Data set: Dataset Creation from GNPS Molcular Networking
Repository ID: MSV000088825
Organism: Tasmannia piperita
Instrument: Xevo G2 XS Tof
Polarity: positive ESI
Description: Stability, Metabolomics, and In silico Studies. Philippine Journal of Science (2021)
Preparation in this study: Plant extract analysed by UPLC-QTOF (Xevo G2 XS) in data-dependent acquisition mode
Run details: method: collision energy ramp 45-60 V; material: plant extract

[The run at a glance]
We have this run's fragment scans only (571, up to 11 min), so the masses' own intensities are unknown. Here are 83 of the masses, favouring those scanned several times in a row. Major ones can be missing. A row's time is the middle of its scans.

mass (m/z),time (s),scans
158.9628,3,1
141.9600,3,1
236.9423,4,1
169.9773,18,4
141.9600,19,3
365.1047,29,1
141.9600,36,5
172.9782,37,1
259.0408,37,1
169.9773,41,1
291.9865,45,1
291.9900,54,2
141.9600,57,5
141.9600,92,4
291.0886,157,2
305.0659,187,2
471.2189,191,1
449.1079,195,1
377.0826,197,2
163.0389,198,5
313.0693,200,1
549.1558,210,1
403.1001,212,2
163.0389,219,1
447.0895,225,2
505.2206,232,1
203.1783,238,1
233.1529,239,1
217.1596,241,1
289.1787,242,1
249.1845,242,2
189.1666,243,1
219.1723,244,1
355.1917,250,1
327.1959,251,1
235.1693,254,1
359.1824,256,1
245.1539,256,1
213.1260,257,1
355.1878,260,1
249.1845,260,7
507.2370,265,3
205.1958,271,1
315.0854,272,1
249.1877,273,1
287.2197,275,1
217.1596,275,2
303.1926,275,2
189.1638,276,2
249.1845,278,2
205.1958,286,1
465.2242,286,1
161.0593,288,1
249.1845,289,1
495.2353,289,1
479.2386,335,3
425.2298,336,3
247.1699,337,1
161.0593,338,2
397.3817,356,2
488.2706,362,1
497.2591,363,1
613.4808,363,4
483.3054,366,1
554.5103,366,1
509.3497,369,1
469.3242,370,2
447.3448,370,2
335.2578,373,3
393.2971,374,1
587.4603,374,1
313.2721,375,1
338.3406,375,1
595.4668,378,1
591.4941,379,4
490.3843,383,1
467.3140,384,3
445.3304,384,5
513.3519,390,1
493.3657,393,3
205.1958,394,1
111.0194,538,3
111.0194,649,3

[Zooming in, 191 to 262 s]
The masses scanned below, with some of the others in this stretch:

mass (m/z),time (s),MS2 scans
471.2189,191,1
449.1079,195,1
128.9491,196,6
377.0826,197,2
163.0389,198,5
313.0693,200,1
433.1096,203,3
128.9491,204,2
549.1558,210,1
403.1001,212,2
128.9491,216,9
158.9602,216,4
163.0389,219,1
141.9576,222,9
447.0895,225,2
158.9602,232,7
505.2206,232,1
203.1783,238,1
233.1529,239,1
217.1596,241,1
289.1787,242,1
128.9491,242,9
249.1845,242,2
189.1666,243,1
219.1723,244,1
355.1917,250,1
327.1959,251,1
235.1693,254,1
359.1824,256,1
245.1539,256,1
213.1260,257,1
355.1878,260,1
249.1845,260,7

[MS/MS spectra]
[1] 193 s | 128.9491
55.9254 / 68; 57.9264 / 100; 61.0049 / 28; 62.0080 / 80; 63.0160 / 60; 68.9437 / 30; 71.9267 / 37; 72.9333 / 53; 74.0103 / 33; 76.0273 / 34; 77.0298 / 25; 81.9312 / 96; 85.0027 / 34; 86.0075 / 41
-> No confident match or formula.

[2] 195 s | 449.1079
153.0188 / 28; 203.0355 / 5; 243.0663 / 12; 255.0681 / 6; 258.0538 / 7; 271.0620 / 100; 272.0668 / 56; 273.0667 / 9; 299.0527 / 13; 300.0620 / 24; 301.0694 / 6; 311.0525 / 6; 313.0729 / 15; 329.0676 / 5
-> The ion is C21H21O11+.
Annotated peaks:
- 153.0188 = C7H5O4+
- 203.0355 = C11H7O4+
- 243.0663 = C14H11O4+
- 271.0620 = C15H11O5+
- 299.0527 = C16H11O6+
- 301.0694 = C16H13O6+
- 311.0525 = C17H11O6+
- 313.0729 = C17H13O6+
- 329.0676 = C17H13O7+

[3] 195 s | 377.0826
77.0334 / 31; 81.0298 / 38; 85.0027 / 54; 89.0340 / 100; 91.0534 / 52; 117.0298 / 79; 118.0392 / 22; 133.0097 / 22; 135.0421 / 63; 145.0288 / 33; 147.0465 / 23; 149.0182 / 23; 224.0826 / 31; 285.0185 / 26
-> Not annotated.

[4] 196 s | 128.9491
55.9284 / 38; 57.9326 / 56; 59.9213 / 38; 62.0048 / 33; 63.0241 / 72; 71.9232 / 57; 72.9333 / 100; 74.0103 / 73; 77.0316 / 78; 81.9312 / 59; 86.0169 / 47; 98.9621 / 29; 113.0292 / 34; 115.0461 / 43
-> No confident match or formula.

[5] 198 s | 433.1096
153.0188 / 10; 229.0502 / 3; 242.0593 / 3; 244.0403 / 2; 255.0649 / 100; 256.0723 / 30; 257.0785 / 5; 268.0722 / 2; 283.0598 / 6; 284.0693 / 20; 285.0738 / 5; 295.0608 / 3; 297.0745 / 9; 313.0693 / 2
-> Tentative composition C21H21O10+.
Annotated peaks:
- 153.0188 = C7H5O4+
- 255.0649 = C15H11O4+
- 283.0598 = C16H11O5+
- 297.0745 = C17H13O5+

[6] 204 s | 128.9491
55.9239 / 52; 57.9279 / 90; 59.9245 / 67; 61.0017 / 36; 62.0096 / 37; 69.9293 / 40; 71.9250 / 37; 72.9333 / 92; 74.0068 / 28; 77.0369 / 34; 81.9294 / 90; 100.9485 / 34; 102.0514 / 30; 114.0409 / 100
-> No confident match or formula.

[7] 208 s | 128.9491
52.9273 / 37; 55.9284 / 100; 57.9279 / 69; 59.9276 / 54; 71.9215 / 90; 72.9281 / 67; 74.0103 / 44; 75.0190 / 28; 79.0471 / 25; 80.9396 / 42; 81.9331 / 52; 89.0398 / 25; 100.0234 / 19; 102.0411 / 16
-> Not annotated.

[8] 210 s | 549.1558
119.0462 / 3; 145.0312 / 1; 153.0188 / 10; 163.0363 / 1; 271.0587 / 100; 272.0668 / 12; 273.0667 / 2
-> The ion is C26H29O13+.
Candidates for C26H28O13 [M+H]+, with the chance of each:
- CC1OC(Oc2cc(O)c3c(=O)cc(-c4ccc(O)cc4)oc3c2)C(O)C(O)C1OC1OCC(O)C(O)C1O: 0.13
- O=c1cc(-c2ccc(O)cc2)oc2cc(OC3OC(CO)C(C4OCC(O)(CO)C4O)C(O)C3O)cc(O)c12: 0.09
- CC1OC(Oc2ccc3c(=O)c(OC4OCC(O)(CO)C4O)c(-c4ccc(O)cc4)oc3c2)C(O)C(O)C1O: 0.03
- something else: 0.75
Annotated peaks:
- 153.0188 = C7H5O4+
- 271.0587 = C15H11O5+

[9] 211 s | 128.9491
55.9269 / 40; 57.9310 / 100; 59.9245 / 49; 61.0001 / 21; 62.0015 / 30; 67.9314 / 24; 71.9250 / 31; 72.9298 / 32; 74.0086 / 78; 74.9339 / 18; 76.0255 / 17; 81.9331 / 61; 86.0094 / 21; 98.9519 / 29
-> No annotation.

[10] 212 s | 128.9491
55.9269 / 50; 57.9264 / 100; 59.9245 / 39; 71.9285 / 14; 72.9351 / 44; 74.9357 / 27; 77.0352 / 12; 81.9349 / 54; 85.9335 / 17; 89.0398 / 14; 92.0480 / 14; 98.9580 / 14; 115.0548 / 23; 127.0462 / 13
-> No confident match or formula.

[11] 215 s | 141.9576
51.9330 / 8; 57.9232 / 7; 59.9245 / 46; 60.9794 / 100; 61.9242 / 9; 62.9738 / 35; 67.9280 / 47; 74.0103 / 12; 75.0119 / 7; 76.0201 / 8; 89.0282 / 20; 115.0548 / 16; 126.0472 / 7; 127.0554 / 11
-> Unknown.

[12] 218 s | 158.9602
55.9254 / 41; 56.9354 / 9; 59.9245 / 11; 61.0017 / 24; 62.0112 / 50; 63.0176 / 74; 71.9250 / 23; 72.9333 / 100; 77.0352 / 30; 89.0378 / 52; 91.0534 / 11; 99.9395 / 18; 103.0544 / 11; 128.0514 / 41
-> No annotation.

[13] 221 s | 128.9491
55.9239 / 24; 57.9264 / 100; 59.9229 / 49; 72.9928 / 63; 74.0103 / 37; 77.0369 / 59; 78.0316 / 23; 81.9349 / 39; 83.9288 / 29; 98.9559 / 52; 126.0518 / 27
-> Precursor loses CH3NO to 83.9288.

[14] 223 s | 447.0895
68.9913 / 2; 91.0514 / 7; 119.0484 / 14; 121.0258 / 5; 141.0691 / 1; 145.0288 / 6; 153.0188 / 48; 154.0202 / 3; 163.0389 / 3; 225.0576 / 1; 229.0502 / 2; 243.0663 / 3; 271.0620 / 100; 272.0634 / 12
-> Ion C21H19O11+, likely [M+H]+ of C21H18O11; structure open.
Candidates for C21H18O11 [M+H]+, with the chance of each:
- O=C(O)C1OC(Oc2cc(O)c3c(=O)c(-c4ccc(O)cc4)coc3c2)C(O)C(O)C1O: 0.16
- something else: 0.84
Annotated peaks:
- 119.0484 = C8H7O+
- 145.0288 = C9H5O2+
- 153.0188 = C7H5O4+
- 271.0620 = C15H11O5+

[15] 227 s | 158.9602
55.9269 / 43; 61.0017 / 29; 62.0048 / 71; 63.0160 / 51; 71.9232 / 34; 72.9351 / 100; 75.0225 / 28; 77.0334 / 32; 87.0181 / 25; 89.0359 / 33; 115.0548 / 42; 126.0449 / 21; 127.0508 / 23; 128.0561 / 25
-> Unknown.

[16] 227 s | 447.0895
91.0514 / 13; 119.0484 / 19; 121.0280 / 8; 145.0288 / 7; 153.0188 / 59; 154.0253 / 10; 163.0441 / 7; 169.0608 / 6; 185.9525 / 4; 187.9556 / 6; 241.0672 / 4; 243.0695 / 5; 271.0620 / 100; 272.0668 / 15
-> Tentative: apigenin-7-O-glucuronide (C21H18O11, [M+H]+), c1(=O)cc(-c2ccc(O)cc2)oc2cc(OC3OC(C(=O)O)C(O)C(O)C3O)cc(O)c12, or a close isomer. Belongs to Phenylpropanoids and polyketides / Flavonoids.
Annotated peaks:
- 119.0484 = C8H7O+
- 121.0280 = C7H5O2+
- 145.0288 = C9H5O2+
- 153.0188 = C7H5O4+
- 271.0620 = C15H11O5+

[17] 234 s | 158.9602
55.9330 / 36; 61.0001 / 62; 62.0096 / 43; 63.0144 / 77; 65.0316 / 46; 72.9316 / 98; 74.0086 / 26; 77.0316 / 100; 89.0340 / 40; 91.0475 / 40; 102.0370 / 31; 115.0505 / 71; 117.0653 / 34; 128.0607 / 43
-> Not annotated.

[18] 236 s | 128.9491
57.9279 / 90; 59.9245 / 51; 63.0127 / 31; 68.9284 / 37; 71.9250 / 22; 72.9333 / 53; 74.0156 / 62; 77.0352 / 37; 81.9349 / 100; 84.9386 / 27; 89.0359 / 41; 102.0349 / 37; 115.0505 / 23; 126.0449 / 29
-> Precursor loses C2H4O2 to 68.9284.

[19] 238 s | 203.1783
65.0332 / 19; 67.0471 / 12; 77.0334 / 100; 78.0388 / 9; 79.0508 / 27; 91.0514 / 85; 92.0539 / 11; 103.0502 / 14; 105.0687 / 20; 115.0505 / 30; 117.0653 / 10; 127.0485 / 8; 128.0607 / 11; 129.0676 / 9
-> Tentative composition C15H23+. Some main peaks are unassigned, so the spectrum may be mixed.

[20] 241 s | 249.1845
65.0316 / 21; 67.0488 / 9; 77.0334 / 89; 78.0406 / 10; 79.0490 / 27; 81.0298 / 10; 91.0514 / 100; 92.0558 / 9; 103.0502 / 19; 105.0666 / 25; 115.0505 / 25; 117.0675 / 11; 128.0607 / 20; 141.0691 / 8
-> Tentative composition C16H25O2+. Some main peaks are unassigned, so the spectrum may be mixed.

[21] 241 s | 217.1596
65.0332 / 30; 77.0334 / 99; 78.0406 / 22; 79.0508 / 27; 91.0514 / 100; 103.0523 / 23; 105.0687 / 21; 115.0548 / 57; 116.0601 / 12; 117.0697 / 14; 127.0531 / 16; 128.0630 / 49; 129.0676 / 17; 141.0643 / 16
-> No annotation.

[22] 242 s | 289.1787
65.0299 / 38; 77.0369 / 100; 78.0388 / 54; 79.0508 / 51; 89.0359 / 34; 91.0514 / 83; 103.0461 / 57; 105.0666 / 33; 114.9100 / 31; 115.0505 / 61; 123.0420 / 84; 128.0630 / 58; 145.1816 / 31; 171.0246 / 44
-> Tentative composition C18H25O3+. Some main peaks are unassigned, so the spectrum may be mixed.

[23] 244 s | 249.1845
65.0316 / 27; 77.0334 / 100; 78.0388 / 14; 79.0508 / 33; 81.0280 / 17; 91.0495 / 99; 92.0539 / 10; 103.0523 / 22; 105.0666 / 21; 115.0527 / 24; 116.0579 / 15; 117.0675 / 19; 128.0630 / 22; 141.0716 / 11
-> Tentative composition C16H25O2+. Some main peaks are unassigned, so the spectrum may be mixed.

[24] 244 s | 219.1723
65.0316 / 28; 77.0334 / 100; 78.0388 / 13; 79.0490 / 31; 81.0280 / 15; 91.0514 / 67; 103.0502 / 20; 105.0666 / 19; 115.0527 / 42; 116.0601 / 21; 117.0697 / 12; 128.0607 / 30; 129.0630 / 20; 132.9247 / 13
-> Tentative composition C15H23O+. Some main peaks are unassigned, so the spectrum may be mixed.

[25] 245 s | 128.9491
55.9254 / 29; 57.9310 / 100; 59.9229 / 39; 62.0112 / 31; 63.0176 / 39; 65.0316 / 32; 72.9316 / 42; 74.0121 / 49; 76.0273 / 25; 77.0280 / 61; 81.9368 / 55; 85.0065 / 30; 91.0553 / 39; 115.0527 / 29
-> No annotation.

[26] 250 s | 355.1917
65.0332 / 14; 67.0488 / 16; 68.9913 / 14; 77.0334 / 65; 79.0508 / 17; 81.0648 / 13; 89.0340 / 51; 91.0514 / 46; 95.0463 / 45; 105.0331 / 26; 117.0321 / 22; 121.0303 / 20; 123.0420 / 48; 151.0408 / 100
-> Unknown.

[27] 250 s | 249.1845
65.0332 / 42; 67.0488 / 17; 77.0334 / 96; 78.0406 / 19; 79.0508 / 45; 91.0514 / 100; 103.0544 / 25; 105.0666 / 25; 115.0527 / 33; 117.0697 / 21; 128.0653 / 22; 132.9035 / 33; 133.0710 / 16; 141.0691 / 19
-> Tentative composition C16H25O2+. Some main peaks are unassigned, so the spectrum may be mixed.

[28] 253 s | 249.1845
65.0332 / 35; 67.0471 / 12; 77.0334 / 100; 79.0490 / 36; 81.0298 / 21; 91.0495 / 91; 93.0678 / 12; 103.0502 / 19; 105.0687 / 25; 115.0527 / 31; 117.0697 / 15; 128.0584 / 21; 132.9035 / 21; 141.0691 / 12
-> Tentative composition C16H25O2+. Some main peaks are unassigned, so the spectrum may be mixed.

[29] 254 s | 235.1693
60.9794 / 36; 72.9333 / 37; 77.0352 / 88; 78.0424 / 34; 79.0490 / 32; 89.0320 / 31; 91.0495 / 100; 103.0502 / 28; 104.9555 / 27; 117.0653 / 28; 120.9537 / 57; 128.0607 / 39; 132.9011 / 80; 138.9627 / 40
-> No confident match or formula.

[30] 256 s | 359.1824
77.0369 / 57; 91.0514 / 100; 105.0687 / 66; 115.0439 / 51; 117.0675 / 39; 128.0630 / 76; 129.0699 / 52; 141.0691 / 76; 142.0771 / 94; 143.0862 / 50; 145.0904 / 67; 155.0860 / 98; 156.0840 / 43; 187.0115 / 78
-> Tentative composition C21H27O5+. Some main peaks are unassigned, so the spectrum may be mixed.

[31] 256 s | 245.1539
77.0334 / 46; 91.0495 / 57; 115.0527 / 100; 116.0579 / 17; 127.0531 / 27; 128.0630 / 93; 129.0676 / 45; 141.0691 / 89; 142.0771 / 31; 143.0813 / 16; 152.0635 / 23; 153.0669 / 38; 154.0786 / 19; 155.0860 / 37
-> Tentative composition C16H21O2+. Some main peaks are unassigned, so the spectrum may be mixed.

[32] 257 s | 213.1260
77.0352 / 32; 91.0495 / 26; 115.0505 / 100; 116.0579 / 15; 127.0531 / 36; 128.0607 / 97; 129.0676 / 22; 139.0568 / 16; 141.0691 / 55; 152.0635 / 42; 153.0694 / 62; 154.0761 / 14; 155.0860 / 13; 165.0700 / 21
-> Ion C15H17O+, likely [M+H]+ of C15H16O; structure open.
Annotated peaks:
- 127.0531 = C10H7+
- 141.0691 = C11H9+
- 153.0694 = C12H9+
- 155.0860 = C12H11+
- 165.0700 = C13H9+

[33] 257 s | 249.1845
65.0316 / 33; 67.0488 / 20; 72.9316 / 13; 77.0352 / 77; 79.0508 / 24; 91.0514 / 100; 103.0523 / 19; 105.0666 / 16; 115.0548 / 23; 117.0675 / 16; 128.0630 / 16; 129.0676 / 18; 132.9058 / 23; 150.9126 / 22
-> Tentative composition C16H25O2+. Some main peaks are unassigned, so the spectrum may be mixed.

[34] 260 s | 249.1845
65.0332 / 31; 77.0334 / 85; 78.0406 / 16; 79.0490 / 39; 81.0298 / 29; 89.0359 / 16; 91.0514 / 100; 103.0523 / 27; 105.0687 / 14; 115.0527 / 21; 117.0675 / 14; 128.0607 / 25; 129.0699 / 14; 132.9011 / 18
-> Tentative composition C16H25O2+. Some main peaks are unassigned, so the spectrum may be mixed.

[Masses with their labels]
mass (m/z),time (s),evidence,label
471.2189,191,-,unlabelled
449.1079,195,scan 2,C21H21O11+
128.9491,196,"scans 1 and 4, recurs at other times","unlabelled (perhaps background, or a peak's tail)"
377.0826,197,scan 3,unlabelled
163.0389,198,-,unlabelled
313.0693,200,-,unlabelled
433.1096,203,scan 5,tentatively C21H21O10+
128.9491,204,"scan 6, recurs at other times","unlabelled (perhaps background, or a peak's tail)"
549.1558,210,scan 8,C26H29O13+
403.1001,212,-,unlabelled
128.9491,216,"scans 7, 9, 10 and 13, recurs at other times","unlabelled (perhaps background, or a peak's tail)"
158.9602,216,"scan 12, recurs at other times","unlabelled (perhaps background, or a peak's tail)"
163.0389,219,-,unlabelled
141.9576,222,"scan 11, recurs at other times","unlabelled (perhaps background, or a peak's tail)"
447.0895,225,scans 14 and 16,"tentatively apigenin-7-O-glucuronide or an isomer, C21H18O11 [M+H]+"
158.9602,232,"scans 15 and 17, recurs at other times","unlabelled (perhaps background, or a peak's tail)"
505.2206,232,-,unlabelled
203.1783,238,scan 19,tentatively C15H23+ (the spectrum may be mixed)
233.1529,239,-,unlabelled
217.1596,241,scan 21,unlabelled
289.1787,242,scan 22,tentatively C18H25O3+ (the spectrum may be mixed)
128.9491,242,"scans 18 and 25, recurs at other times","unlabelled (perhaps background, or a peak's tail)"
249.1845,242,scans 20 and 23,tentatively C16H25O2+ (the spectrum may be mixed)
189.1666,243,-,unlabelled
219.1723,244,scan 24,tentatively C15H23O+ (the spectrum may be mixed)
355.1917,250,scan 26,unlabelled
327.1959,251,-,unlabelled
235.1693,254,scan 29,unlabelled
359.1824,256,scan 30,tentatively C21H27O5+ (the spectrum may be mixed)
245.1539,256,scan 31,tentatively C16H21O2+ (the spectrum may be mixed)
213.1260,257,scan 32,probably C15H16O [M+H]+
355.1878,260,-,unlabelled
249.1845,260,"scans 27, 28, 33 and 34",tentatively C16H25O2+ (the spectrum may be mixed)